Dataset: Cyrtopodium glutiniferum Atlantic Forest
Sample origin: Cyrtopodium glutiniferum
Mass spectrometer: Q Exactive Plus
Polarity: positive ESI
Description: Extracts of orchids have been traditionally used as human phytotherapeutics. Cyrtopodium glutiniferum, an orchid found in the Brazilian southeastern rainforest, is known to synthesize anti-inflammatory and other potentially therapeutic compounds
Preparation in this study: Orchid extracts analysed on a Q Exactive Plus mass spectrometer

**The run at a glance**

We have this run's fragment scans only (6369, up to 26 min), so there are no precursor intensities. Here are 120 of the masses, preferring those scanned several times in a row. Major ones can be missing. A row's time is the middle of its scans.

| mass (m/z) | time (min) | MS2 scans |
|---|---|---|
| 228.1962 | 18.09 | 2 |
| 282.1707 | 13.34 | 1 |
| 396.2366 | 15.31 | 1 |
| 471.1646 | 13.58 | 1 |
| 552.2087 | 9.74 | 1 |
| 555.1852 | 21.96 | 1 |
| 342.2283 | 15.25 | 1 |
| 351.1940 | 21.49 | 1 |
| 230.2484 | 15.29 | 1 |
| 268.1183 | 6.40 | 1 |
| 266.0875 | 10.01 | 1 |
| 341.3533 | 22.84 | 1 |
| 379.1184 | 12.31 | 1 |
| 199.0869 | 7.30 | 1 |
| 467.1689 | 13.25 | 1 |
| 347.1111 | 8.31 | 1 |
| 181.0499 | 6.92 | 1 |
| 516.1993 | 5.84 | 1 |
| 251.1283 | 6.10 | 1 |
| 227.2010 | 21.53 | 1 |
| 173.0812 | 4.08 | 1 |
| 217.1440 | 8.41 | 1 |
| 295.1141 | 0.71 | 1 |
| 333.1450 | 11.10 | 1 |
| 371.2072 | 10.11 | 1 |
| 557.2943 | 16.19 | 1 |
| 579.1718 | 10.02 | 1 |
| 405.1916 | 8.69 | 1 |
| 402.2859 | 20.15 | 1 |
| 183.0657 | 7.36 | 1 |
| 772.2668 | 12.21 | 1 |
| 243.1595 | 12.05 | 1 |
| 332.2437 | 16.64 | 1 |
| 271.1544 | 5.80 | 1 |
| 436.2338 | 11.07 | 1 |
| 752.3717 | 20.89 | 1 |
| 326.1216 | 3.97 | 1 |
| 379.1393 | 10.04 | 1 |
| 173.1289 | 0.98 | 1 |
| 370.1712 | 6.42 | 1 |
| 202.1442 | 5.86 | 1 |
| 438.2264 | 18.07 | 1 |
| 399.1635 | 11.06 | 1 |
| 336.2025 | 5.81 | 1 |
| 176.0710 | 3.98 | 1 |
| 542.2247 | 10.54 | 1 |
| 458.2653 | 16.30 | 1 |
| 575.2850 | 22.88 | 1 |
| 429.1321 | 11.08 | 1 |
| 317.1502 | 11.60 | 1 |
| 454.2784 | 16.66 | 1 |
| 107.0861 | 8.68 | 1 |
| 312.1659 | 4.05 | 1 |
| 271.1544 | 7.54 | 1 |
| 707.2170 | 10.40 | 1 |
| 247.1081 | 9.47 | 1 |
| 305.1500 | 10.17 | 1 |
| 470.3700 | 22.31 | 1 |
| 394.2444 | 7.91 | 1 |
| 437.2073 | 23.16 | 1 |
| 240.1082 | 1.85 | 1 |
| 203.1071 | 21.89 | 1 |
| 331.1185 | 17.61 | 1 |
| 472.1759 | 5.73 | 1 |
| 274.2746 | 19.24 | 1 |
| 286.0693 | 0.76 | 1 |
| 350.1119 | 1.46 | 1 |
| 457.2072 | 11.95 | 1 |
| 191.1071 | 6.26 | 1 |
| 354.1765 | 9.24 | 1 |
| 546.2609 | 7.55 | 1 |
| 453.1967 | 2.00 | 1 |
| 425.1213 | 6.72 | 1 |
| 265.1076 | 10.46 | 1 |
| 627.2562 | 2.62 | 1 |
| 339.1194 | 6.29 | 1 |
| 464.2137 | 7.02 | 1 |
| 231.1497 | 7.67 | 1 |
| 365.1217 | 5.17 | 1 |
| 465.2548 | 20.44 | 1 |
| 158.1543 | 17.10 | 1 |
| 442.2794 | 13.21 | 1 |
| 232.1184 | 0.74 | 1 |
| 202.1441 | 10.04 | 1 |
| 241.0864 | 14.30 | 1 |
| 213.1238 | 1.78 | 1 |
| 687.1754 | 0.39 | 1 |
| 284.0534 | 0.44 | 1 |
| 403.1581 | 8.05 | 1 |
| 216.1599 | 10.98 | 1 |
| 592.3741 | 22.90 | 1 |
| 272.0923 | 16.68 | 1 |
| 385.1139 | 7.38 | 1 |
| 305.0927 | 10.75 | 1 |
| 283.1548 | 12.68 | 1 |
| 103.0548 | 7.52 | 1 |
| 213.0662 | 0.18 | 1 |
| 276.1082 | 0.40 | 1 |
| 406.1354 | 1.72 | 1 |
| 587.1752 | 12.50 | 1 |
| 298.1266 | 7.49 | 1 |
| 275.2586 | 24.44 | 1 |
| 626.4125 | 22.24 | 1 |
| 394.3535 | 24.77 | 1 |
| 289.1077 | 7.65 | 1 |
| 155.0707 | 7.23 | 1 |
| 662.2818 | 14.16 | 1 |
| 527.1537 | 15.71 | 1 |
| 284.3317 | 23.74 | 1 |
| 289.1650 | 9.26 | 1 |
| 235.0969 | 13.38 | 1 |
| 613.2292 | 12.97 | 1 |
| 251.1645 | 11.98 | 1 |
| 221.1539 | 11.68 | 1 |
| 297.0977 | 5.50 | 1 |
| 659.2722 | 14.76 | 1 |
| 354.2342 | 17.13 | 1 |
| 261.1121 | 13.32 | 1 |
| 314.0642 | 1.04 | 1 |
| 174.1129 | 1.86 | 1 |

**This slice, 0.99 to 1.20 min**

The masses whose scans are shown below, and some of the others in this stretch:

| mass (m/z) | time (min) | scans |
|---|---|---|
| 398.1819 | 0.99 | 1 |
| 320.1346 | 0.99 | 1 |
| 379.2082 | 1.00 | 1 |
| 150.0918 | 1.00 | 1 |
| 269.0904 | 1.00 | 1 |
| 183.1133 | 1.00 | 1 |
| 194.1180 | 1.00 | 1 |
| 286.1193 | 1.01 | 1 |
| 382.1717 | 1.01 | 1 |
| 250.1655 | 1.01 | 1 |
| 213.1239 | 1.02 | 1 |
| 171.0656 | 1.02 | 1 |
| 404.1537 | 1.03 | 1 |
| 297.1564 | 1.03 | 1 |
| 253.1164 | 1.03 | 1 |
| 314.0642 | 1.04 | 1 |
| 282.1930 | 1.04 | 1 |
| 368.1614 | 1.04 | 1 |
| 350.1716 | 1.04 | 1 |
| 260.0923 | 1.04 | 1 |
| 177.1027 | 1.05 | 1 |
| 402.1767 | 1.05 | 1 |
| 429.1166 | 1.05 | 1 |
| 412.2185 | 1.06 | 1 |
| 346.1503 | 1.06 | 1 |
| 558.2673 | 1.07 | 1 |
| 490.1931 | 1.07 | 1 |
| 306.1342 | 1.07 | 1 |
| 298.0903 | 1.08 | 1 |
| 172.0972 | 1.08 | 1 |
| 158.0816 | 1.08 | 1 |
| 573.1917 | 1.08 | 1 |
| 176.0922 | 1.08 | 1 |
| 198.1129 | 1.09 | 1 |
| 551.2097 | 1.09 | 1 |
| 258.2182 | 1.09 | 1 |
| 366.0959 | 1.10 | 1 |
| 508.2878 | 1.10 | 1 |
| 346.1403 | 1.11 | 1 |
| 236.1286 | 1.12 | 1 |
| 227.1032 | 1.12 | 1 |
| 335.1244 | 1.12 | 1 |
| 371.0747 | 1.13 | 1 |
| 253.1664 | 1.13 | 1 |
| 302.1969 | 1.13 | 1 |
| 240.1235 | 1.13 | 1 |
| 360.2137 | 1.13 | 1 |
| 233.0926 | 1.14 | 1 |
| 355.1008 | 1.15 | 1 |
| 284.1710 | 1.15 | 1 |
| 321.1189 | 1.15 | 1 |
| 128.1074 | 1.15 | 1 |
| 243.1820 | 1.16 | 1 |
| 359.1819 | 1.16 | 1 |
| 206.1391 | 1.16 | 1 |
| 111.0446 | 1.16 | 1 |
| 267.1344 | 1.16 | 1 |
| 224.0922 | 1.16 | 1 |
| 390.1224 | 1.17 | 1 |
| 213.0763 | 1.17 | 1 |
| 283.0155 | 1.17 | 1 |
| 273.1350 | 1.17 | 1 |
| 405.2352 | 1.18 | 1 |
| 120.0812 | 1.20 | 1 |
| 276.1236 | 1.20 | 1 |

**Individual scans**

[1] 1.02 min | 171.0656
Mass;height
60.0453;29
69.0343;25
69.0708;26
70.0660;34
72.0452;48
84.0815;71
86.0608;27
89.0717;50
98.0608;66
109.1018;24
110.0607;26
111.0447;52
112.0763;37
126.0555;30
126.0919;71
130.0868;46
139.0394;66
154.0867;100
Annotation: Mass differences fit CH4O to 139.0394, C2H4O2 to 111.0447. Fragments with one fitting formula: 139.0394 C7H7O3+, 126.0555 C6H8NO2+, 111.0447 C6H7O2+, 110.0607 C6H8NO+, 98.0608 C5H8NO+, 89.0717 C3H9N2O+, 69.0343 C4H5O+.

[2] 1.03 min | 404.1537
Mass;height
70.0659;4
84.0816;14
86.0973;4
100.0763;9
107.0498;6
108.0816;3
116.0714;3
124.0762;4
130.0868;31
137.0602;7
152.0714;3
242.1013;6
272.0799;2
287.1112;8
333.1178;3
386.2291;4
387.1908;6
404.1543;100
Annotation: [M+Na]+ of C15H27NO10; a weak lead is CC(C)(COC1OC(CO)C(O)C(O)C1O)C(O)C(=O)NCCC(=O)O or something close to it. Estimated probability 0.63. Class: Fatty Acyls. This ion alone may not settle the call.
Peak formulas, by exact mass:
  404.1543 C15H27NNaO10+ (precursor)
  333.1178 C12H22NaO9+ (C3H5NO lost)
  287.1112 C11H20NaO7+ (C4H7NO3 lost)
  242.1013 C9H17NNaO5+ (C6H10O5 lost)
  152.0714 C8H10NO2+
  137.0602 C8H9O2+
  130.0868 C6H12NO2+
  124.0762 C7H10NO+
  116.0714 C5H10NO2+
  108.0816 C7H10N+
  107.0498 C7H7O+
  100.0763 C5H10NO+
  86.0973 C5H12N+
  84.0816 C5H10N+
  70.0659 C4H8N+

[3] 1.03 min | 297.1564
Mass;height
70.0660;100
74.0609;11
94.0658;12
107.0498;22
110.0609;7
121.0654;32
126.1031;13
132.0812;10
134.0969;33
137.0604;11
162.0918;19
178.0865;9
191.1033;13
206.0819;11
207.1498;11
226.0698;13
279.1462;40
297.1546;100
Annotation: Mass differences fit H2O to 279.1462. Fragments with one fitting formula: 162.0918 C10H12NO+, 137.0604 C8H9O2+, 134.0969 C9H12N+, 132.0812 C9H10N+, 126.1031 C6H12N3+, 121.0654 C8H9O+, 110.0609 C6H8NO+, 107.0498 C7H7O+, 94.0658 C6H8N+.

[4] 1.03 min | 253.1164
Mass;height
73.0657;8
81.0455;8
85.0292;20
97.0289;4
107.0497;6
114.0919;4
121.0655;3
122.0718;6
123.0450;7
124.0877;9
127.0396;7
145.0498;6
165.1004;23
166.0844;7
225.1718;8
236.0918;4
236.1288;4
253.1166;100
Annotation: Fragments with one fitting formula: 127.0396 C6H7O3+, 124.0877 C6H10N3+, 122.0718 C6H8N3+, 114.0919 C6H12NO+, 97.0289 C5H5O2+, 85.0292 C4H5O2+, 81.0455 C4H5N2+.

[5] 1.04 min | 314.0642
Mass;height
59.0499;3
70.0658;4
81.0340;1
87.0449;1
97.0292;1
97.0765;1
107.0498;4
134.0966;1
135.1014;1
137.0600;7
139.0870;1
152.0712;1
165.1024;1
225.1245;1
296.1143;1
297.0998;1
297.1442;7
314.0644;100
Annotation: Fragments with one fitting formula: 152.0712 C8H10NO2+, 139.0870 C7H11N2O+, 107.0498 C7H7O+, 97.0765 C5H9N2+, 97.0292 C5H5O2+, 87.0449 C4H7O2+, 81.0340 C5H5O+, 70.0658 C4H8N+, 59.0499 C3H7O+. Possible markers: 70.0658 (proline immonium).

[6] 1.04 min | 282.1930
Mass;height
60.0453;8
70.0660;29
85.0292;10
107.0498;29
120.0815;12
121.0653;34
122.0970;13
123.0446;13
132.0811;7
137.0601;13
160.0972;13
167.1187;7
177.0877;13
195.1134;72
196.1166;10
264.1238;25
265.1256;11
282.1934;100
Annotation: Fragments with one fitting formula: 167.1187 C9H15N2O+, 132.0811 C9H10N+, 122.0970 C8H12N+, 120.0815 C8H10N+. Possible markers: 120.0815 (phenylalanine immonium).

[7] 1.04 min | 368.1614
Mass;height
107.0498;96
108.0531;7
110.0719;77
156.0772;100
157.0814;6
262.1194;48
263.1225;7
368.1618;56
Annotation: Formula only (level 4): C20H21N3O4, [M+H]+.
Peak formulas, by exact mass:
  368.1618 C20H22N3O4+ (precursor)
  262.1194 C13H16N3O3+ (C7H6O lost)
  156.0772 C6H10N3O2+
  110.0719 C5H8N3+
  107.0498 C7H7O+

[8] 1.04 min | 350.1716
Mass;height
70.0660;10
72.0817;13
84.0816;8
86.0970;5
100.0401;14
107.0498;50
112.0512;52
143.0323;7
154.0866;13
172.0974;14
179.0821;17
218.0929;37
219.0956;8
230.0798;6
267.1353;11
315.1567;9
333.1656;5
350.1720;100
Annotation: Fragments with one fitting formula: 172.0974 C8H14NO3+, 154.0866 C8H12NO2+, 112.0512 C4H6N3O+, 107.0498 C7H7O+, 100.0401 C4H6NO2+, 86.0970 C5H12N+, 84.0816 C5H10N+, 70.0660 C4H8N+. Possible markers: 84.0816 (lysine or pipecolate immonium), 70.0660 (proline immonium).

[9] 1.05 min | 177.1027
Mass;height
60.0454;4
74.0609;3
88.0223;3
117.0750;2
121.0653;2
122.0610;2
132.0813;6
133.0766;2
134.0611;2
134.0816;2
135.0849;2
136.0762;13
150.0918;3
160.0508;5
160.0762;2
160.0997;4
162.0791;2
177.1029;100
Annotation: Ion formula C10H13N2O+; adduct and structure open. Estimated probability 0.97.
Peak formulas, by exact mass:
  177.1029 C10H13N2O+ (precursor)
  162.0791 C9H10N2O+•
  160.0997 C10H12N2+•
  160.0762 C10H10NO+ (NH3 lost)
  150.0918 C9H12NO+ (HCN lost)
  136.0762 C8H10NO+ (C2H3N lost)
  134.0611 C8H8NO+ (C2H5N lost)
  133.0766 C8H9N2+ (C2H4O lost)
  132.0813 C9H10N+ (CH3NO lost)
  122.0610 C7H8NO+ (C3H5N lost)
  121.0653 C8H9O+ (C2H4N2 lost)
  74.0609 C3H8NO+ (C7H5N lost)
  60.0454 C2H6NO+ (C8H7N lost)

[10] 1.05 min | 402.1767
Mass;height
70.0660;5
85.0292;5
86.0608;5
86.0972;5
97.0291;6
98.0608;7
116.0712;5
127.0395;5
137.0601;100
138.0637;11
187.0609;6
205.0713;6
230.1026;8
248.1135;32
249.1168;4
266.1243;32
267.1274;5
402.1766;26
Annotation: Ion formula C18H28NO9+; adduct and structure open. Estimated probability 0.96.
Peak formulas, by exact mass:
  402.1766 C18H28NO9+ (precursor)
  266.1243 C10H20NO7+ (C8H8O2 lost)
  248.1135 C10H18NO6+ (C8H10O3 lost)
  230.1026 C10H16NO5+ (C8H12O4 lost)
  205.0713 C8H13O6+ (C10H15NO3 lost)
  187.0609 C8H11O5+
  137.0601 C8H9O2+
  127.0395 C6H7O3+
  116.0712 C5H10NO2+
  98.0608 C5H8NO+
  97.0291 C5H5O2+
  86.0972 C5H12N+
  86.0608 C4H8NO+
  85.0292 C4H5O2+
  70.0660 C4H8N+

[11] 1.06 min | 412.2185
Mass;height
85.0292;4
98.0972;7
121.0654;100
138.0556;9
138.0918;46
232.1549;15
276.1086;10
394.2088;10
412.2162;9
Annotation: The ion is best explained as C17H34NO10+.
Peak formulas, by exact mass:
  412.2162 C17H34NO10+ (precursor)
  394.2088 C17H32NO9+ (H2O lost)
  232.1549 C11H22NO4+ (C6H12O6 lost)
  138.0918 C8H12NO+
  138.0556 C7H8NO2+
  121.0654 C8H9O+
  98.0972 C6H12N+
  85.0292 C4H5O2+

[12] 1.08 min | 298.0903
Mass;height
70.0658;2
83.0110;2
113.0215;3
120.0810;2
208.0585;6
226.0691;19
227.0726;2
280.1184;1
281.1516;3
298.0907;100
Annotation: Likely formula C11H17NO7 ([M+Na]+, ion C11H17NNaO7+). Estimated probability 0.97.
Peak formulas, by exact mass:
  298.0907 C11H17NNaO7+ (precursor)
  226.0691 C8H13NNaO5+ (C3H4O2 lost)
  208.0585 C8H11NNaO4+ (C3H6O3 lost)
  120.0810 C8H10N+ (C3H7NaO7 lost)
  113.0215 C3H6NaO3+ (C8H11NO4 lost)
  83.0110 C2H4NaO2+
  70.0658 C4H8N+
Candidates for C11H17NO7 [M+Na]+, with the chance of each:
  CC(O)=NC1C2OCC(O2)C(O)C1OC(C)C(=O)O: 48%
  CC(=O)NC1C2COC(O2)C(O)C1OC(C)C(=O)O: 5%
  none of these: 47%

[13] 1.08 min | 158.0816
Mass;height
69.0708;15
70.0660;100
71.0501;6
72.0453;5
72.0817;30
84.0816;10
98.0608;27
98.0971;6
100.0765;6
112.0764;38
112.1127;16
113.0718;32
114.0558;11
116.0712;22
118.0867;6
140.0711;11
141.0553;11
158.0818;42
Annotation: Likely formula C7H11NO3 ([M+H]+, ion C7H12NO3+). Estimated probability 0.87.
Peak formulas, by exact mass:
  158.0818 C7H12NO3+ (precursor)
  141.0553 C7H9O3+ (NH3 lost)
  140.0711 C7H10NO2+ (H2O lost)
  116.0712 C5H10NO2+ (C2H2O lost)
  114.0558 C5H8NO2+ (C2H4O lost)
  112.0764 C6H10NO+ (CH2O2 lost)
  100.0765 C5H10NO+ (C2H2O2 lost)
  98.0608 C5H8NO+ (C2H4O2 lost)
  84.0816 C5H10N+ (C2H2O3 lost)
  72.0817 C4H10N+ (C3H2O3 lost)
  72.0453 C3H6NO+ (C4H6O2 lost)
  71.0501 C4H7O+ (C3H5NO2 lost)
  70.0660 C4H8N+ (C3H4O3 lost)
  69.0708 C5H9+ (C2H3NO3 lost)

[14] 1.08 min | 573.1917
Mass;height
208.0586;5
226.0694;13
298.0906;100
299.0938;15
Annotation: Comes out with scan 12, and the two masses fit one molecule, C11H17NO7, as [M+Na]+ there and [2M+Na]+ here. The ion is then C22H34N2NaO14+.
Peak formulas, by exact mass:
  298.0906 C11H17NNaO7+
  226.0694 C8H13NNaO5+
  208.0586 C8H11NNaO4+

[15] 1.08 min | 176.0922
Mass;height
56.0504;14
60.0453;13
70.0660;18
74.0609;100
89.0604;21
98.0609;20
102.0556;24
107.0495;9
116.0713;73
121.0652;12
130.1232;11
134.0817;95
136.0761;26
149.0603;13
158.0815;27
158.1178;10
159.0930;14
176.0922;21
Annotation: Likely formula C7H13NO4 ([M+H]+, ion C7H14NO4+). Estimated probability 0.93. Class: Carboxylic acids and derivatives.
Peak formulas, by exact mass:
  176.0922 C7H14NO4+ (precursor)
  158.0815 C7H12NO3+ (H2O lost)
  134.0817 C5H12NO3+ (C2H2O lost)
  116.0713 C5H10NO2+ (C2H4O2 lost)
  102.0556 C4H8NO2+ (C3H6O2 lost)
  98.0609 C5H8NO+ (C2H6O3 lost)
  89.0604 C4H9O2+ (C3H5NO2 lost)
  74.0609 C3H8NO+ (C4H6O3 lost)
  70.0660 C4H8N+ (C3H6O4 lost)
  60.0453 C2H6NO+ (C5H8O3 lost)
  56.0504 C3H6N+ (C4H8O4 lost)

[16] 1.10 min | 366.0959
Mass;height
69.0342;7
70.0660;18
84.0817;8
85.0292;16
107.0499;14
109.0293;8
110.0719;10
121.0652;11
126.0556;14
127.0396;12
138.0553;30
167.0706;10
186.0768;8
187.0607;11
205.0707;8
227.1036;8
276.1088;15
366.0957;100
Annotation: Fragments with one fitting formula: 138.0553 C7H8NO2+, 127.0396 C6H7O3+, 126.0556 C6H8NO2+, 121.0652 C8H9O+, 110.0719 C5H8N3+, 109.0293 C6H5O2+, 107.0499 C7H7O+, 85.0292 C4H5O2+, 84.0817 C5H10N+, 70.0660 C4H8N+, 69.0342 C4H5O+. Possible markers: 110.0719 (histidine immonium), 84.0817 (lysine or pipecolate immonium), 70.0660 (proline immonium).

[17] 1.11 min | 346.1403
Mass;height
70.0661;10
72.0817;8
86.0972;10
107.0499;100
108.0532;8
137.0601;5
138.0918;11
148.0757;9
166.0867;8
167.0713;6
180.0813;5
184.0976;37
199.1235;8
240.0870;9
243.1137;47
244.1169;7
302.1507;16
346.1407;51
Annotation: Best formula C17H19N3O5 as [M+H]+; not identified further.
Peak formulas, by exact mass:
  346.1407 C17H20N3O5+ (precursor)
  302.1507 C16H20N3O3+ (CO2 lost)
  243.1137 C14H15N2O2+ (C3H5NO3 lost)
  240.0870 C11H14NO5+ (C6H6N2 lost)
  199.1235 C13H15N2+ (C4H5NO5 lost)
  184.0976 C9H14NO3+ (C8H6N2O2 lost)
  180.0813 C13H10N+ (C4H10N2O5 lost)
  167.0713 C9H11O3+ (C8H9N3O2 lost)
  166.0867 C9H12NO2+ (C8H8N2O3 lost)
  148.0757 C9H10NO+ (C8H10N2O4 lost)
  138.0918 C8H12NO+
  137.0601 C8H9O2+
  107.0499 C7H7O+
  86.0972 C5H12N+
  72.0817 C4H10N+
  70.0661 C4H8N+

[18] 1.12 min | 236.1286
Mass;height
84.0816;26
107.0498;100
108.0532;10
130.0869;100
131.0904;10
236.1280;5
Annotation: Likely formula C13H17NO3 ([M+H]+, ion C13H18NO3+). Estimated probability 0.98.
Peak formulas, by exact mass:
  236.1280 C13H18NO3+ (precursor)
  130.0869 C6H12NO2+ (C7H6O lost)
  107.0498 C7H7O+ (C6H11NO2 lost)
  84.0816 C5H10N+ (C8H8O3 lost)

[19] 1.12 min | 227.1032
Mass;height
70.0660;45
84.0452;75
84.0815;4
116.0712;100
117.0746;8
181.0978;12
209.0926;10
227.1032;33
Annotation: PyroGlu-Pro, C10H14N2O4, [M+H]+, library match (level 2). SMILES O=C1CCC(C(=O)N2CCCC2C(=O)O)N1. Class: Carboxylic acids and derivatives.
Peak formulas, by exact mass:
  227.1032 C10H15N2O4+ (precursor)
  209.0926 C10H13N2O3+ (H2O lost)
  181.0978 C9H13N2O2+ (CH2O2 lost)
  116.0712 C5H10NO2+ (C5H5NO2 lost)
  84.0815 C5H10N+ (C5H5NO4 lost)
  84.0452 C4H6NO+ from *C1CCC(=O)N1
  70.0660 C4H8N+ pyrrolinium (proline/pyrrolidine immonium)

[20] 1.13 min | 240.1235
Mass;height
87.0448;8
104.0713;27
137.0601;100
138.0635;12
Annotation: Ion formula C12H18NO4+; adduct and structure open. Estimated probability 1.00.
Peak formulas, by exact mass:
  137.0601 C8H9O2+ (C4H9NO2 lost)
  104.0713 C4H10NO2+ (C8H8O2 lost)
  87.0448 C4H7O2+ (C8H11NO2 lost)

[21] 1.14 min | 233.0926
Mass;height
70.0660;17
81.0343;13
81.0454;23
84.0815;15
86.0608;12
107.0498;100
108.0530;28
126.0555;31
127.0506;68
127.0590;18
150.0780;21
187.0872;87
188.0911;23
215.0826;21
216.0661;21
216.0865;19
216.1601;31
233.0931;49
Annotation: Likely formula C12H12N2O3 ([M+H]+, ion C12H13N2O3+). Estimated probability 0.85.
Peak formulas, by exact mass:
  233.0931 C12H13N2O3+ (precursor)
  216.0661 C12H10NO3+ (NH3 lost)
  215.0826 C12H11N2O2+ (H2O lost)
  187.0872 C11H11N2O+ (CH2O2 lost)
  127.0506 C5H7N2O2+ (C7H6O lost)
  126.0555 C6H8NO2+ (C6H5NO lost)
  107.0498 C7H7O+ (C5H6N2O2 lost)
  86.0608 C4H8NO+ (C8H5NO2 lost)
  81.0454 C4H5N2+ (C8H8O3 lost)
  81.0343 C5H5O+ (C7H8N2O2 lost)
  70.0660 C4H8N+ (C8H5NO3 lost)

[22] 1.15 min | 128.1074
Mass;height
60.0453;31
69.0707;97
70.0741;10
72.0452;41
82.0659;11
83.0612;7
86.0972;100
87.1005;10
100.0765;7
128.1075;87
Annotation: Ion formula C7H14NO+; adduct and structure open. Estimated probability 1.00.
Peak formulas, by exact mass:
  128.1075 C7H14NO+ (precursor)
  100.0765 C5H10NO+ (C2H4 lost)
  86.0972 C5H12N+ (C2H2O lost)
  82.0659 C5H8N+ (C2H6O lost)
  72.0452 C3H6NO+ (C4H8 lost)
  69.0707 C5H9+ (C2H5NO lost)
  60.0453 C2H6NO+ (C5H8 lost)

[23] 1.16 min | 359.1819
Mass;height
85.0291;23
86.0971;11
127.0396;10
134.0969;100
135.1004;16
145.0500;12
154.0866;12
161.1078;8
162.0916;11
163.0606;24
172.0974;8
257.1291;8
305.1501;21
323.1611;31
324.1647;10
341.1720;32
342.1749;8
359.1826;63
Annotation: Ion formula C16H27N2O7+; adduct and structure open. Estimated probability 0.97.
Peak formulas, by exact mass:
  359.1826 C16H27N2O7+ (precursor)
  341.1720 C16H25N2O6+ (H2O lost)
  323.1611 C16H23N2O5+ (2 H2O lost)
  257.1291 C15H17N2O2+
  172.0974 C8H14NO3+ (C8H13NO4 lost)
  163.0606 C6H11O5+ (C10H16N2O2 lost)
  162.0916 C10H12NO+ (C6H15NO6 lost)
  161.1078 C10H13N2+ (C6H14O7 lost)
  154.0866 C8H12NO2+
  145.0500 C6H9O4+
  134.0969 C9H12N+
  127.0396 C6H7O3+
  86.0971 C5H12N+
  85.0291 C4H5O2+

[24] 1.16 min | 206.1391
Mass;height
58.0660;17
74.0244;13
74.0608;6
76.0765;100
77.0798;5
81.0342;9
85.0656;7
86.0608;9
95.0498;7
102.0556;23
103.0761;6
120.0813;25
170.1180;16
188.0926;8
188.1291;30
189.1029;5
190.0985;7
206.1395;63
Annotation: Tentative: Dexpanthenol (C9H19NO4, [M+H]+), CC(C)(CO)C(O)C(=O)NCCCO, or a close isomer. Compound class: Fatty Acyls.
Peak formulas, by exact mass:
  206.1395 C9H20NO4+ (precursor)
  188.1291 C9H18NO3+ (H2O lost)
  170.1180 C9H16NO2+ (2 H2O lost)
  103.0761 C5H11O2+ (C4H9NO2 lost)
  102.0556 C4H8NO2+ (C5H12O2 lost)
  95.0498 C6H7O+
  86.0608 C4H8NO+ (C5H12O3 lost)
  85.0656 C5H9O+ (C4H11NO3 lost)
  76.0765 C3H10NO+ (C6H10O3 lost)
  74.0244 C2H4NO2+ (C7H16O2 lost)
  58.0660 C3H8N+ (C6H12O4 lost)

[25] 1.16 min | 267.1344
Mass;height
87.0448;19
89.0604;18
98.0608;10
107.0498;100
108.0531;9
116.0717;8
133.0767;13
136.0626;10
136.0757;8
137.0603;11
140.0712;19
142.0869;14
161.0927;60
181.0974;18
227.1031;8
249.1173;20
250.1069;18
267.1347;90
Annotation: Likely formula C13H18N2O4 ([M+H]+, ion C13H19N2O4+). Estimated probability 0.95.
Peak formulas, by exact mass:
  267.1347 C13H19N2O4+ (precursor)
  227.1031 C10H15N2O4+ (C3H4 lost)
  181.0974 C9H13N2O2+ (C4H6O2 lost)
  161.0927 C6H13N2O3+ (C7H6O lost)
  142.0869 C7H12NO2+ (C6H7NO2 lost)
  140.0712 C7H10NO2+ (C6H9NO2 lost)
  137.0603 C8H9O2+ (C5H10N2O2 lost)
  136.0757 C8H10NO+ (C5H9NO3 lost)
  133.0767 C8H9N2+ (C5H10O4 lost)
  116.0717 C5H10NO2+ (C8H9NO2 lost)
  107.0498 C7H7O+ (C6H12N2O3 lost)
  98.0608 C5H8NO+ (C8H11NO3 lost)
  89.0604 C4H9O2+ (C9H10N2O2 lost)
  87.0448 C4H7O2+ (C9H12N2O2 lost)

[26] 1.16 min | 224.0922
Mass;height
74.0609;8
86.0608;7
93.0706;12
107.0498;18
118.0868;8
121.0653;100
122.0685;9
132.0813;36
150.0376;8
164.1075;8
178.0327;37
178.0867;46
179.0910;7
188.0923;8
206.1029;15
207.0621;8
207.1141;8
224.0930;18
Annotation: Ion formula C11H14NO4+; adduct and structure open. Possibly formed in the source. Estimated probability 1.00.
Peak formulas, by exact mass:
  224.0930 C11H14NO4+ (precursor)
  178.0867 C10H12NO2+ (CH2O2 lost)
  132.0813 C9H10N+ (C2H4O4 lost)
  121.0653 C8H9O+ (C3H5NO3 lost)
  107.0498 C7H7O+ (C4H7NO3 lost)
  93.0706 C7H9+ (C4H5NO4 lost)
  86.0608 C4H8NO+ (C7H6O3 lost)
  74.0609 C3H8NO+ (C8H6O3 lost)

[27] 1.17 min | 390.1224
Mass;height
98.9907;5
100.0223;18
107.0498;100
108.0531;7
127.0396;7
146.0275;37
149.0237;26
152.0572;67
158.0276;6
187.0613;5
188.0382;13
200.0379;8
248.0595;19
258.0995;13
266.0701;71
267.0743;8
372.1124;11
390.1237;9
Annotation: Likely formula C16H23NO8S ([M+H]+, ion C16H24NO8S+). Estimated probability 0.94.
Peak formulas, by exact mass:
  390.1237 C16H24NO8S+ (precursor)
  372.1124 C16H22NO7S+ (H2O lost)
  266.0701 C9H16NO6S+ (C7H8O2 lost)
  258.0995 C11H16NO6+ (C5H8O2S lost)
  248.0595 C9H14NO5S+ (C7H10O3 lost)
  200.0379 C8H10NO3S+ (C8H14O5 lost)
  188.0382 C7H10NO3S+
  187.0613 C8H11O5+
  158.0276 C6H8NO2S+
  149.0237 C8H5O3+
  146.0275 C5H8NO2S+
  127.0396 C6H7O3+
  107.0498 C7H7O+
  100.0223 C4H6NS+
  98.9907 C4H3OS+

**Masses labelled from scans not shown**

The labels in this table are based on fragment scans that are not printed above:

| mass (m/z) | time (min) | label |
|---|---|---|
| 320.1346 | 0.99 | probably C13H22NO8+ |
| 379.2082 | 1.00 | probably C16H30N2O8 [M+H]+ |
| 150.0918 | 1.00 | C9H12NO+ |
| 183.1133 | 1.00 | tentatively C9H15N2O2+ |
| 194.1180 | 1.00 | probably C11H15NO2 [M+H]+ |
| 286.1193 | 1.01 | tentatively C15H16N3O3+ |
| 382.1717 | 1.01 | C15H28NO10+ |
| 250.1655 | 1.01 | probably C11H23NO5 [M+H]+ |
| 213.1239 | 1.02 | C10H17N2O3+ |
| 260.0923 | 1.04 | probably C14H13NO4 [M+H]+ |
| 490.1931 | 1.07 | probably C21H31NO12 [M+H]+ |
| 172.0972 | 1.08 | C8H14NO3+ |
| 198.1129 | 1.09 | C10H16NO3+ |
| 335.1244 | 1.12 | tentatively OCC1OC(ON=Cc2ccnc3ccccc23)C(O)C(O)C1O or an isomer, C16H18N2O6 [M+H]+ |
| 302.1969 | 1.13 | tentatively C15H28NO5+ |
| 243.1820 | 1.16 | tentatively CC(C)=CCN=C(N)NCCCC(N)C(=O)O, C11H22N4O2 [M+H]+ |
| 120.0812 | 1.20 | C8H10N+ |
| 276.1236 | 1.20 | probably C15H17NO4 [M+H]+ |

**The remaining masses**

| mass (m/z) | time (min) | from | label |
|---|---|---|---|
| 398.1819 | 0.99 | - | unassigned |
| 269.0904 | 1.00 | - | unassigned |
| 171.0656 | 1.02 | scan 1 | unassigned |
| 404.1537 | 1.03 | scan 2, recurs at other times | tentatively CC(C)(COC1OC(CO)C(O)C(O)C1O)C(O)C(=O)NCCC(=O)O or an isomer, C15H27NO10 [M+Na]+ (perhaps background, or a peak's tail) |
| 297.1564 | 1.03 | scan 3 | unassigned |
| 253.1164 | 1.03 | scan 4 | unassigned |
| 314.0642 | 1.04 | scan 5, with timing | probably [M+K]+ of the molecule that gives 298.0903 (C11H17NO7) |
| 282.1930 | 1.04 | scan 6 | unassigned |
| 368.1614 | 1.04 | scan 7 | probably C20H21N3O4 [M+H]+ |
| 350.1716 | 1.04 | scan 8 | unassigned |
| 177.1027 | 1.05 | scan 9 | C10H13N2O+ |
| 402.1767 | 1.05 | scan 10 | C18H28NO9+ |
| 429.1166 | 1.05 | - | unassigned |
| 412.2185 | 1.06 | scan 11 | C17H34NO10+ |
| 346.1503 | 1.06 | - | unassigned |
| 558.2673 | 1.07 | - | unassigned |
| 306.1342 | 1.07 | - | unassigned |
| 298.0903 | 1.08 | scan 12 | probably C11H17NO7 [M+Na]+ |
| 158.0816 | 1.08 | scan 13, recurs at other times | probably C7H11NO3 [M+H]+ (perhaps background, or a peak's tail) |
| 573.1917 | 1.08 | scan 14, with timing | probably [2M+Na]+ of the molecule that gives 298.0903 (C11H17NO7) |
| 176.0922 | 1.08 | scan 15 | probably C7H13NO4 [M+H]+ |
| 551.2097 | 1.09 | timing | probably [2M+H]+ of the molecule that gives 298.0903 (C11H17NO7) |
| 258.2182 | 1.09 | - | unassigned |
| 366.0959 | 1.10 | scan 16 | unassigned |
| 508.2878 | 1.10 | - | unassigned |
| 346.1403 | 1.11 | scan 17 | probably C17H19N3O5 [M+H]+ |
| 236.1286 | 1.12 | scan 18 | probably C13H17NO3 [M+H]+ |
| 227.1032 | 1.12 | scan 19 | putatively PyroGlu-Pro, C10H14N2O4 [M+H]+ |
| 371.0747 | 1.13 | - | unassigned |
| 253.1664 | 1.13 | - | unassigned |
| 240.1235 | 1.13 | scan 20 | C12H18NO4+ |
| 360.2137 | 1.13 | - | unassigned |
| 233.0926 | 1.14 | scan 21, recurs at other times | probably C12H12N2O3 [M+H]+ (perhaps background, or a peak's tail) |
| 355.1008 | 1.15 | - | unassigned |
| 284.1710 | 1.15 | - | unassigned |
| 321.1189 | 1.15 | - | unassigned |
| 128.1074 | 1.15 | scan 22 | C7H14NO+ |
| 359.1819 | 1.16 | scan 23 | C16H27N2O7+ |
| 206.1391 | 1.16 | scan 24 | tentatively Dexpanthenol or an isomer, C9H19NO4 [M+H]+ |
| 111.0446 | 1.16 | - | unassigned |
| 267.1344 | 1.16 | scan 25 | probably C13H18N2O4 [M+H]+ |
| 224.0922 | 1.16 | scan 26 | C11H14NO4+ |
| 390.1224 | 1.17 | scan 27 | probably C16H23NO8S [M+H]+ |
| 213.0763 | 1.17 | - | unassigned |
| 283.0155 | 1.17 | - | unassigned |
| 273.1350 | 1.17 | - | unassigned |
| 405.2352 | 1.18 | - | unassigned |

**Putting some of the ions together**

- At 1.08 min, 4 masses probably come from one molecule, C11H17NO7: 298.0903 [M+Na]+, 314.0642 [M+K]+, 551.2097 [2M+H]+ and 573.1917 [2M+Na]+.